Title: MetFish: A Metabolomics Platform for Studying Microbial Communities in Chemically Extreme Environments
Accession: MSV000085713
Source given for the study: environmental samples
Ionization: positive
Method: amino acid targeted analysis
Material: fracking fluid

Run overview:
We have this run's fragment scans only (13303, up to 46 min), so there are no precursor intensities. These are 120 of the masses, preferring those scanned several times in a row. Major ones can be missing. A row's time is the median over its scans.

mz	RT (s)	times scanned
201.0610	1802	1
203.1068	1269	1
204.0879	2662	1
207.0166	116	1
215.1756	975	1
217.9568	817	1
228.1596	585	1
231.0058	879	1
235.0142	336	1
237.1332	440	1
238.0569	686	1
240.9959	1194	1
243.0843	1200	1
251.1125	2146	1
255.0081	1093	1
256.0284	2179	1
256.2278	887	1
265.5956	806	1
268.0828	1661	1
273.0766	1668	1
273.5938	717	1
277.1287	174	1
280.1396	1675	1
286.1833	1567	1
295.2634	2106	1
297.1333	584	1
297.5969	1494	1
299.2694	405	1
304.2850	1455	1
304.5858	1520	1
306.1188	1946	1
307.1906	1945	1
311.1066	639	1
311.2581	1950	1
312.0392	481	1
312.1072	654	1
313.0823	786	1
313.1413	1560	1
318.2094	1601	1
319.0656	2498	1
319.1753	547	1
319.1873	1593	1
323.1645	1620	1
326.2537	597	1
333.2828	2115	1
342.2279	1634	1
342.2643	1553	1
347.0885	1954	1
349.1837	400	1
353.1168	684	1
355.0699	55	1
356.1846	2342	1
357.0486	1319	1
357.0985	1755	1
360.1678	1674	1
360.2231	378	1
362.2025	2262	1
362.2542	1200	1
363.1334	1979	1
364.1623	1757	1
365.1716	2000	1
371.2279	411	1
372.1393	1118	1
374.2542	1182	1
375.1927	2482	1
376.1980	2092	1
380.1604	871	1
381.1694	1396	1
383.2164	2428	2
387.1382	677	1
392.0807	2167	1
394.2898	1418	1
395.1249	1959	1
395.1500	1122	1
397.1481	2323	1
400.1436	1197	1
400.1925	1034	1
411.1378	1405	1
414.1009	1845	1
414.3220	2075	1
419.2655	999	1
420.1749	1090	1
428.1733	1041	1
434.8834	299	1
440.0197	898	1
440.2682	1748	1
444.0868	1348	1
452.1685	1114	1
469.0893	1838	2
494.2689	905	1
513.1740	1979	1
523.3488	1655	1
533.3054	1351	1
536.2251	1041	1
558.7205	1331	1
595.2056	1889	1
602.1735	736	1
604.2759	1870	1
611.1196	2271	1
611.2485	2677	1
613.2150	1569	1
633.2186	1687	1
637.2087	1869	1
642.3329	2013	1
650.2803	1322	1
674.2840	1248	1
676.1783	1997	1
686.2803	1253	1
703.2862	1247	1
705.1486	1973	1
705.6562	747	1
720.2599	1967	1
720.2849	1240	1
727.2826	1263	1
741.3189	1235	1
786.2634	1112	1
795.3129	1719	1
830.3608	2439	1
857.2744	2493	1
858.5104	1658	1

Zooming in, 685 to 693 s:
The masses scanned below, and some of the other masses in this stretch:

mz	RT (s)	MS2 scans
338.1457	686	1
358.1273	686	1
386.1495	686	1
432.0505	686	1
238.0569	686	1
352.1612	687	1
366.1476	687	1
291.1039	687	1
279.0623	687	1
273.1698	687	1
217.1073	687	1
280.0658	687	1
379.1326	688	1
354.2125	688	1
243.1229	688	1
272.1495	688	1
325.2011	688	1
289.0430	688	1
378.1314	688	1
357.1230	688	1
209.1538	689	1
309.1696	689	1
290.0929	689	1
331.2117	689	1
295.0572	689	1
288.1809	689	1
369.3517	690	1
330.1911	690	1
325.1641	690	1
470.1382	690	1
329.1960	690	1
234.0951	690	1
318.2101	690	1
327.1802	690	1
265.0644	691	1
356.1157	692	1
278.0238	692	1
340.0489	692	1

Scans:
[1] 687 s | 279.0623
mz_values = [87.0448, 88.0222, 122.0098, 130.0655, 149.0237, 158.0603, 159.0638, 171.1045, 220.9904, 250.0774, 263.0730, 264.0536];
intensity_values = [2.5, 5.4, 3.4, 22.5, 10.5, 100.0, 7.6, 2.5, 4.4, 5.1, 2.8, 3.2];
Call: Formula candidates: C13H15N2OS2+ 0.81; C12H11N2O6+ 0.15. The first would be C13H14N2OS2 as [M+H]+. Under C13H15N2OS2+: assigned product ions: 158.0603 C10H8NO+, 130.0655 C9H8N+, 88.0222 C3H6NS+.

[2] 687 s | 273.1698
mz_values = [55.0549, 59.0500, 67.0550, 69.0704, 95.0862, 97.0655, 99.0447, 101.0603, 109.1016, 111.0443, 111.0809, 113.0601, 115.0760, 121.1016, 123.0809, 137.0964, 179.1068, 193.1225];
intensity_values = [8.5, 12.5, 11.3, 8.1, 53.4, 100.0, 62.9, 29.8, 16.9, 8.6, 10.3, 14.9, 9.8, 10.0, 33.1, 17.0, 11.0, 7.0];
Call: The ion is C14H25O5+. Estimated probability 0.95.
Assigned peaks:
193.1225 C12H17O2+
179.1068 C11H15O2+
137.0964 C9H13O+
123.0809 C8H11O+
121.1016 C9H13+
115.0760 C6H11O2+
113.0601 C6H9O2+
111.0809 C7H11O+
111.0443 C6H7O2+
109.1016 C8H13+
101.0603 C5H9O2+
99.0447 C5H7O2+
97.0655 C6H9O+
95.0862 C7H11+
69.0704 C5H9+
67.0550 C5H7+
59.0500 C3H7O+
55.0549 C4H7+

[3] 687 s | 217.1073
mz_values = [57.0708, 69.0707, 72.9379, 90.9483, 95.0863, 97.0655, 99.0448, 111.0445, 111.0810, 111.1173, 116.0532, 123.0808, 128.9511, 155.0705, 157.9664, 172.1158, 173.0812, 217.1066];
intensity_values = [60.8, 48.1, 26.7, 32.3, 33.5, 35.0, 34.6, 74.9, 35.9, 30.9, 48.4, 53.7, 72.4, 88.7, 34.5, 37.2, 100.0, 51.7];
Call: Small ions: 123.0808 C8H11O+, 111.1173 C8H15+, 111.0810 C7H11O+, 111.0445 C6H7O2+, 99.0448 C5H7O2+, 97.0655 C6H9O+, 95.0863 C7H11+, 69.0707 C5H9+, 57.0708 C4H9+.

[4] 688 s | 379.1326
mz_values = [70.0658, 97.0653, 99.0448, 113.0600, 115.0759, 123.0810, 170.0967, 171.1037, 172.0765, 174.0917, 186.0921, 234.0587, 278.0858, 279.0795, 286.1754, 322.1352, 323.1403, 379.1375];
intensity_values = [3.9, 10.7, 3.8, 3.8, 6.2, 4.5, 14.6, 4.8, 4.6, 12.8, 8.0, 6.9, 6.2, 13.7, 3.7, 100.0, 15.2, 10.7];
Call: Small ions: 115.0759 C6H11O2+, 97.0653 C6H9O+.

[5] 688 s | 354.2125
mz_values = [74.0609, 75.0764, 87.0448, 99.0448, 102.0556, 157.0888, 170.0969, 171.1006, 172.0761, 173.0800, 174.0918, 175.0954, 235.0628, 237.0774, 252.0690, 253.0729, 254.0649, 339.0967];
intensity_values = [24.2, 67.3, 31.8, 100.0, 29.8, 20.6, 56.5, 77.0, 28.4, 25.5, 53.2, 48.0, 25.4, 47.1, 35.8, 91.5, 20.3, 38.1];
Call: Small ions: 102.0556 C4H8NO2+, 99.0448 C5H7O2+, 87.0448 C4H7O2+, 74.0609 C3H8NO+.

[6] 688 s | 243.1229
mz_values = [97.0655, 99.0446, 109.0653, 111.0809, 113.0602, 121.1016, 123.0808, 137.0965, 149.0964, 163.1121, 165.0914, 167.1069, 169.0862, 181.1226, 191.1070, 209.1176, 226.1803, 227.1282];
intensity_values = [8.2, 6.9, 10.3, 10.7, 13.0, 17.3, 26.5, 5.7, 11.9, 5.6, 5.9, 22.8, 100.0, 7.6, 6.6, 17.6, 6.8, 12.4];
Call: The ion is C12H19O5+. Estimated probability 0.96.
Assigned peaks:
181.1226 C11H17O2+ (CH2O3 lost)
169.0862 C9H13O3+ (C3H6O2 lost)
167.1069 C10H15O2+ (C2H4O3 lost)
165.0914 C10H13O2+ (C2H6O3 lost)
163.1121 C11H15O+ (CH4O4 lost)
149.0964 C10H13O+ (C2H6O4 lost)
137.0965 C9H13O+
123.0808 C8H11O+
121.1016 C9H13+
113.0602 C6H9O2+
111.0809 C7H11O+
109.0653 C7H9O+
99.0446 C5H7O2+
97.0655 C6H9O+

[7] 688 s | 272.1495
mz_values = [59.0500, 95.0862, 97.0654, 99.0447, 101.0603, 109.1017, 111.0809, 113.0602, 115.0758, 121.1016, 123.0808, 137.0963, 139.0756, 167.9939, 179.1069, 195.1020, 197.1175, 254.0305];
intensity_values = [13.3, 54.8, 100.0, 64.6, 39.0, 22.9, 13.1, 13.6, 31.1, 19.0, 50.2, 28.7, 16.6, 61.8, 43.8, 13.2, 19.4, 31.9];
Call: Tentative composition C13H22NO5+. Estimated probability 0.58.
Assigned peaks:
197.1175 C11H17O3+ (C2H5NO2 lost)
195.1020 C11H15O3+ (C2H7NO2 lost)
179.1069 C11H15O2+ (C2H7NO3 lost)
139.0756 C8H11O2+
137.0963 C9H13O+
123.0808 C8H11O+
121.1016 C9H13+
115.0758 C6H11O2+
113.0602 C6H9O2+
111.0809 C7H11O+
109.1017 C8H13+
101.0603 C5H9O2+
99.0447 C5H7O2+
97.0654 C6H9O+
95.0862 C7H11+
59.0500 C3H7O+

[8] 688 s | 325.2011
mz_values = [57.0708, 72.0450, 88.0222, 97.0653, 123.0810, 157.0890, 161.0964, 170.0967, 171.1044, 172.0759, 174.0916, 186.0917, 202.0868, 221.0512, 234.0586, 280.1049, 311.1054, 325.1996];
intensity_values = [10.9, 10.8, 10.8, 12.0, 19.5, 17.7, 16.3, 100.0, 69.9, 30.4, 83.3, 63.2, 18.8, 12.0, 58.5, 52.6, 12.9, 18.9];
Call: Tentative composition C18H29O5+. This spectrum alone may not be enough to confirm it. Much of the strong signal is not assigned to this ion.

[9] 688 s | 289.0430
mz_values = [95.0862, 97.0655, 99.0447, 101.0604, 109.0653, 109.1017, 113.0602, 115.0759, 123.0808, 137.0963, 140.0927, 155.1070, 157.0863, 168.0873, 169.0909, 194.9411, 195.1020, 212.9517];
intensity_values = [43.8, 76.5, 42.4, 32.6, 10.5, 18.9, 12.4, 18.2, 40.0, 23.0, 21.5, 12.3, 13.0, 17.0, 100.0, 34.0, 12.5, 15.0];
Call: Small ions: 109.0653 C7H9O+, 99.0447 C5H7O2+.

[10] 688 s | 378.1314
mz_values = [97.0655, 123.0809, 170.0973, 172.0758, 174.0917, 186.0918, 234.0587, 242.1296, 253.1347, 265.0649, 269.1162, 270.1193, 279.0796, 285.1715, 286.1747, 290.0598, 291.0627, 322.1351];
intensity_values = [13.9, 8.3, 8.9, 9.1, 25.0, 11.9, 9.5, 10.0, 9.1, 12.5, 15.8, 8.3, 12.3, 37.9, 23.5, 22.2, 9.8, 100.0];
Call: Small ions: 123.0809 C8H11O+, 97.0655 C6H9O+.

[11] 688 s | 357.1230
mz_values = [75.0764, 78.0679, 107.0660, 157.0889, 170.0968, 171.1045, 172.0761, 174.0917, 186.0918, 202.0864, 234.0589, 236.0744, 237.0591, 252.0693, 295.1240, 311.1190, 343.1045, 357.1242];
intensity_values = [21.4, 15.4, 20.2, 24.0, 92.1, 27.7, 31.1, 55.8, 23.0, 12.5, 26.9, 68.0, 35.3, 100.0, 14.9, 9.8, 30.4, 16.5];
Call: Formula candidates: C14H21N4O5S+ 0.30.

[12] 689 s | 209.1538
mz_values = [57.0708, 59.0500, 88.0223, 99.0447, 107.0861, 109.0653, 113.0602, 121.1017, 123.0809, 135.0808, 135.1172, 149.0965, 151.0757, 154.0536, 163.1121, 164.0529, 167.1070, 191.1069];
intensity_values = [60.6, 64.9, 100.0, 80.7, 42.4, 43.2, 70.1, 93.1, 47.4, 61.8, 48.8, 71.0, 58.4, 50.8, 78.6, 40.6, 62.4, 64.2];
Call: C13H21O2+; most likely C13H20O2 as [M+H]+. No structure assigned. Estimated probability 1.00.
Assigned peaks:
167.1070 C10H15O2+ (C3H6 lost)
163.1121 C11H15O+ (C2H6O lost)
151.0757 C9H11O2+ (C4H10 lost)
149.0965 C10H13O+ (C3H8O lost)
135.1172 C10H15+ (C3H6O2 lost)
135.0808 C9H11O+ (C4H10O lost)
123.0809 C8H11O+ (C5H10O lost)
121.1017 C9H13+ (C4H8O2 lost)
113.0602 C6H9O2+ (C7H12 lost)
109.0653 C7H9O+
107.0861 C8H11+
99.0447 C5H7O2+
59.0500 C3H7O+
57.0708 C4H9+
Candidates for C13H20O2 [M+H]+, with the chance of each:
CC(=O)C=CC12OC1(C)CCCC2(C)C 16%
hydroxy-beta-ionone, CC(=O)C=CC1=C(C)CC(O)CC1(C)C 4%
something else 80%

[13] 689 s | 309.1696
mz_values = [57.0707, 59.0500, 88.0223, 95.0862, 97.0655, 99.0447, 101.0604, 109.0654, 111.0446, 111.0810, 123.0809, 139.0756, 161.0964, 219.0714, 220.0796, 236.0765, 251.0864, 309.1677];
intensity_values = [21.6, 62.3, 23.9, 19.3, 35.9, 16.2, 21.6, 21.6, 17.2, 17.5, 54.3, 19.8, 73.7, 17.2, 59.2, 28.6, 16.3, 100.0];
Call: Small ions: 123.0809 C8H11O+, 111.0810 C7H11O+, 111.0446 C6H7O2+, 109.0654 C7H9O+, 101.0604 C5H9O2+, 99.0447 C5H7O2+, 97.0655 C6H9O+, 95.0862 C7H11+, 59.0500 C3H7O+, 57.0707 C4H9+.

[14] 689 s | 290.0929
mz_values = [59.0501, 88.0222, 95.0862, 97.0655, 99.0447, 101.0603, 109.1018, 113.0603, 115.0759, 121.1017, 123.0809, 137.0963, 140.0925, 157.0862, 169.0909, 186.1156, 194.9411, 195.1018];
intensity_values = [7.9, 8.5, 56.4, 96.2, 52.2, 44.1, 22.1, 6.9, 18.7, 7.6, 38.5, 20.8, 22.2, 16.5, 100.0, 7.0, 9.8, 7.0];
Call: Small ions: 123.0809 C8H11O+, 121.1017 C9H13+, 109.1018 C8H13+, 97.0655 C6H9O+, 95.0862 C7H11+, 59.0501 C3H7O+.

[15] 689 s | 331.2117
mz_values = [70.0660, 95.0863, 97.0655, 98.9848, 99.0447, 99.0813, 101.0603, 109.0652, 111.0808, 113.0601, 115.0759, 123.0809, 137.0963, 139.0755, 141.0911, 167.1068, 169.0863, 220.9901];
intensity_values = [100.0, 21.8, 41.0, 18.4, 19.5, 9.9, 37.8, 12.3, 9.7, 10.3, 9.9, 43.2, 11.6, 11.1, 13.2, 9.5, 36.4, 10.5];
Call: Small ions: 123.0809 C8H11O+, 115.0759 C6H11O2+, 113.0601 C6H9O2+, 111.0808 C7H11O+, 109.0652 C7H9O+, 101.0603 C5H9O2+, 99.0813 C6H11O+, 99.0447 C5H7O2+, 97.0655 C6H9O+, 95.0863 C7H11+, 70.0660 C4H8N+. Commonly read as 70.0660 (proline immonium), though other structures fit.

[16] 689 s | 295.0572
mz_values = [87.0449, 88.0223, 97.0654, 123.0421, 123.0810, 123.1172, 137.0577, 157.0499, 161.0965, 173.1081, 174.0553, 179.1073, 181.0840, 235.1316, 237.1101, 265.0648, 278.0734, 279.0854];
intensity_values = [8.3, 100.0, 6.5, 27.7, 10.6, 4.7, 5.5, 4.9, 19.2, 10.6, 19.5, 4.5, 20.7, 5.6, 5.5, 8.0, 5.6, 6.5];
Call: Tentative composition C13H15N2O2S2+. Estimated probability 0.57.
Assigned peaks:
174.0553 C10H8NO2+
173.1081 C11H13N2+
161.0965 C11H13O+
123.0810 C8H11O+
97.0654 C6H9O+
88.0223 C3H6NS+
87.0449 C4H7O2+
Candidates for C13H14N2O2S2 [M+H]+, with the chance of each:
CN(C)C(=S)Sc1c(O)c2ccccc2n(C)c1=O 13%
CN(C)C(=S)SCCN1C(=O)c2ccccc2C1=O 4%
something else 83%

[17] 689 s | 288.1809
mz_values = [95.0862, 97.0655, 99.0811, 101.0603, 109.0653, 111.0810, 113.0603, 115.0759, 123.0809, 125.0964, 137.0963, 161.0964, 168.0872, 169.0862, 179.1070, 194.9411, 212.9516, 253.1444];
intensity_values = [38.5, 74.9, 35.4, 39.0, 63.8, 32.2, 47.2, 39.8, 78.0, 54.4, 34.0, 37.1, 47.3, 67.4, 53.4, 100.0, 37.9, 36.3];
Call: Tentative composition C14H26NO5+. Estimated probability 0.78.
Assigned peaks:
253.1444 C14H21O4+ (H2O + NH3 lost)
179.1070 C11H15O2+
169.0862 C9H13O3+
168.0872 C5H14NO5+
161.0964 C11H13O+
137.0963 C9H13O+
125.0964 C8H13O+
123.0809 C8H11O+
115.0759 C6H11O2+
113.0603 C6H9O2+
111.0810 C7H11O+
109.0653 C7H9O+
101.0603 C5H9O2+
99.0811 C6H11O+
97.0655 C6H9O+
95.0862 C7H11+

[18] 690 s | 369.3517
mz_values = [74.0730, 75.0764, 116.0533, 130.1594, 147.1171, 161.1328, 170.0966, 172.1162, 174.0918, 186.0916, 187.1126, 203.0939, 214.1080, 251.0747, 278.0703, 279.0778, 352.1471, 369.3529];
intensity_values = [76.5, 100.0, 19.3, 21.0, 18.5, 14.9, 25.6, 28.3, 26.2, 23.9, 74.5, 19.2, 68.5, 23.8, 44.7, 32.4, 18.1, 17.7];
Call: Small ions: 161.1328 C12H17+, 147.1171 C11H15+, 130.1594 C8H20N+.

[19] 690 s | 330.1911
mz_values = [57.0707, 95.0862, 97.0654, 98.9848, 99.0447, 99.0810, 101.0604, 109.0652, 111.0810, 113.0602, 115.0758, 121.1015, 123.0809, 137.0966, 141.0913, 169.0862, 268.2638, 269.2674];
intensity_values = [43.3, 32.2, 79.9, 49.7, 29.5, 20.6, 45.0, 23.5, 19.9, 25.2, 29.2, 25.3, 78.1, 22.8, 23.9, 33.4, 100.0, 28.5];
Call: C16H28NO6+; most likely C16H24O6 as [M+NH4]+. No structure assigned. Estimated probability 0.95.
Assigned peaks:
169.0862 C9H13O3+
141.0913 C8H13O2+
137.0966 C9H13O+
123.0809 C8H11O+
121.1015 C9H13+
115.0758 C6H11O2+
113.0602 C6H9O2+
111.0810 C7H11O+
109.0652 C7H9O+
101.0604 C5H9O2+
99.0810 C6H11O+
99.0447 C5H7O2+
97.0654 C6H9O+
95.0862 C7H11+
57.0707 C4H9+

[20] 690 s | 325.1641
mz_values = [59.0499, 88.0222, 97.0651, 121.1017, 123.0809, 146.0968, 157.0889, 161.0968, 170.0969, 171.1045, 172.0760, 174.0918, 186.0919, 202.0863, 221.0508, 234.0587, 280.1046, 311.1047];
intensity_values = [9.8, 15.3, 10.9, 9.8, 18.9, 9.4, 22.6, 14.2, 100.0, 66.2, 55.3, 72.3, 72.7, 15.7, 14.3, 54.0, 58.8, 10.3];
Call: Small ions: 146.0968 C10H12N+, 123.0809 C8H11O+, 121.1017 C9H13+, 97.0651 C6H9O+, 59.0499 C3H7O+.

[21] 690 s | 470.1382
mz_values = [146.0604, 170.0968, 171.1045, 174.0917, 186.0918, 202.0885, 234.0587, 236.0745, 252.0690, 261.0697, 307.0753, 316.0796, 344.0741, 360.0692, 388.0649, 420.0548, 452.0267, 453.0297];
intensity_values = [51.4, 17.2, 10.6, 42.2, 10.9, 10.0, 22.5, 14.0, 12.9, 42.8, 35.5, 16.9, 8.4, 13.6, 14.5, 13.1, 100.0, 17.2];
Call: No annotation.

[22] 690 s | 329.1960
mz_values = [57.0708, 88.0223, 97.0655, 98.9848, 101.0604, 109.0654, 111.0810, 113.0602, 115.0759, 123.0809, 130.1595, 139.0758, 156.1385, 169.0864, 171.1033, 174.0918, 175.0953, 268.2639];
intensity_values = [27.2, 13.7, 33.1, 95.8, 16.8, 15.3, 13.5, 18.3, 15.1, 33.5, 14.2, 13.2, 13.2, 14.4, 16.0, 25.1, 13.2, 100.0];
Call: Tentative composition C17H29O6+. Much of the strong signal is not assigned to this ion.

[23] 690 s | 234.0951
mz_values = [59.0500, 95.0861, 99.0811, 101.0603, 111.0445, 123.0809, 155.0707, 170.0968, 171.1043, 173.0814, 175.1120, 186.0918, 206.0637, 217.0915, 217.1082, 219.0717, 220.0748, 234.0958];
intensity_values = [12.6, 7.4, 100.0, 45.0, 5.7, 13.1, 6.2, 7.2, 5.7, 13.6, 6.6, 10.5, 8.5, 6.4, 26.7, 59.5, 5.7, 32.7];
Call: Tentative composition C13H16NOS+. This spectrum alone may not be enough to confirm it. Estimated probability 0.70.
Assigned peaks:
234.0958 precursor
219.0717 C12H13NOS+•
206.0637 C11H12NOS+ (C2H4 lost)
186.0918 C12H12NO+ (CH4S lost)
175.1120 C12H15O+ (CHNS lost)
123.0809 C8H11O+
99.0811 C6H11O+
95.0861 C7H11+
59.0500 C3H7O+

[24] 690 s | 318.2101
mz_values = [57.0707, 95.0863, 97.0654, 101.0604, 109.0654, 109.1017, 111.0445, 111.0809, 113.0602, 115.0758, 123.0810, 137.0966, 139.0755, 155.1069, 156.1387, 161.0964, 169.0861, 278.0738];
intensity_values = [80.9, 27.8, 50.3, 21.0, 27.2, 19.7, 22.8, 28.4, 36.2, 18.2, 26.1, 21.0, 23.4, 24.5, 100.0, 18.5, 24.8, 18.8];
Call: Ion C16H32NO3S+; neutral C16H31NO3S, RDBE 2; structure open.
Assigned peaks:
169.0861 C9H13O3+
161.0964 C11H13O+
156.1387 C9H18NO+
155.1069 C9H15O2+
139.0755 C8H11O2+
137.0966 C9H13O+
123.0810 C8H11O+
115.0758 C6H11O2+
113.0602 C6H9O2+
111.0809 C7H11O+
111.0445 C6H7O2+
109.1017 C8H13+
109.0654 C7H9O+
101.0604 C5H9O2+
97.0654 C6H9O+
95.0863 C7H11+
57.0707 C4H9+

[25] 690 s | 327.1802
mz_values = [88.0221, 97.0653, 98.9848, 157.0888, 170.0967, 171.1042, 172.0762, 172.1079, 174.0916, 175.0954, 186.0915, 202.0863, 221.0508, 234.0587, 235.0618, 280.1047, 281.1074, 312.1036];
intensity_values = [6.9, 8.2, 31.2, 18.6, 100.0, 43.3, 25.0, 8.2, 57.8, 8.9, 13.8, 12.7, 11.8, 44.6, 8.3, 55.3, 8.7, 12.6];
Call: Small ions: 97.0653 C6H9O+.

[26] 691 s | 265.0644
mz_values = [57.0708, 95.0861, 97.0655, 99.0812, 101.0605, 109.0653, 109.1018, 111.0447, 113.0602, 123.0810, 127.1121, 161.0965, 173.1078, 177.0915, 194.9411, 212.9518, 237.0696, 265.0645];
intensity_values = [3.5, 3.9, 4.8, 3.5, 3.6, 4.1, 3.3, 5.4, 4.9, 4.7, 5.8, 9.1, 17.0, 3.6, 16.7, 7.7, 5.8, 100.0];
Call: Tentative composition C12H13N2O3S+. A better scan would help confirm this. Estimated probability 0.80.
Assigned peaks:
265.0645 precursor
237.0696 C11H13N2O2S+ (CO lost)
177.0915 C11H13O2+ (CN2OS lost)
173.1078 C11H13N2+ (CO3S lost)
161.0965 C11H13O+
123.0810 C8H11O+
113.0602 C6H9O2+
111.0447 C6H7O2+
109.0653 C7H9O+
101.0605 C5H9O2+
97.0655 C6H9O+
57.0708 C4H9+

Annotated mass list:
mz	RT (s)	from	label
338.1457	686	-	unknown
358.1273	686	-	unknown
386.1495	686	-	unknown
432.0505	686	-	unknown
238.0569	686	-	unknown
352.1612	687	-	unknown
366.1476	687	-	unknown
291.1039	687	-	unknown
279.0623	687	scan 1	unknown
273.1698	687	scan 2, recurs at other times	C14H25O5+ (perhaps background, or a peak's tail)
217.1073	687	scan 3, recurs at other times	unknown (perhaps background, or a peak's tail)
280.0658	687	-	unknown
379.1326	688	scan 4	unknown
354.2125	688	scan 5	unknown
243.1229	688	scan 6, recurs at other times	C12H19O5+ (perhaps background, or a peak's tail)
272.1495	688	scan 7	tentatively C13H22NO5+
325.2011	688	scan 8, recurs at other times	tentatively C18H29O5+ (the spectrum may be mixed) (perhaps background, or a peak's tail)
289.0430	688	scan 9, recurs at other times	unknown (perhaps background, or a peak's tail)
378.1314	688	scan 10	unknown
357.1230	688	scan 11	unknown
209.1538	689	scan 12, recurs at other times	probably C13H20O2 [M+H]+ (perhaps background, or a peak's tail)
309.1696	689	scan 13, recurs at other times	unknown (perhaps background, or a peak's tail)
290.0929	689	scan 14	unknown
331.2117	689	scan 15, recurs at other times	unknown (perhaps background, or a peak's tail)
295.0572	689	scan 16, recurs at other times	tentatively C13H15N2O2S2+ (perhaps background, or a peak's tail)
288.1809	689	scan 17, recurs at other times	tentatively C14H26NO5+ (perhaps background, or a peak's tail)
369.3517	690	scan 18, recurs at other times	unknown (perhaps background, or a peak's tail)
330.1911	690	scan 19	probably C16H24O6 [M+NH4]+
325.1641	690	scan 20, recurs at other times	unknown (perhaps background, or a peak's tail)
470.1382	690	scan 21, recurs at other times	unknown (perhaps background, or a peak's tail)
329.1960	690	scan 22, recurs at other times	tentatively C17H29O6+ (the spectrum may be mixed) (perhaps background, or a peak's tail)
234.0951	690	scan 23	tentatively C13H16NOS+
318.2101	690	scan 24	C16H32NO3S+
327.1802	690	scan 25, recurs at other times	unknown (perhaps background, or a peak's tail)
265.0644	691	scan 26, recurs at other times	tentatively C12H13N2O3S+ (perhaps background, or a peak's tail)
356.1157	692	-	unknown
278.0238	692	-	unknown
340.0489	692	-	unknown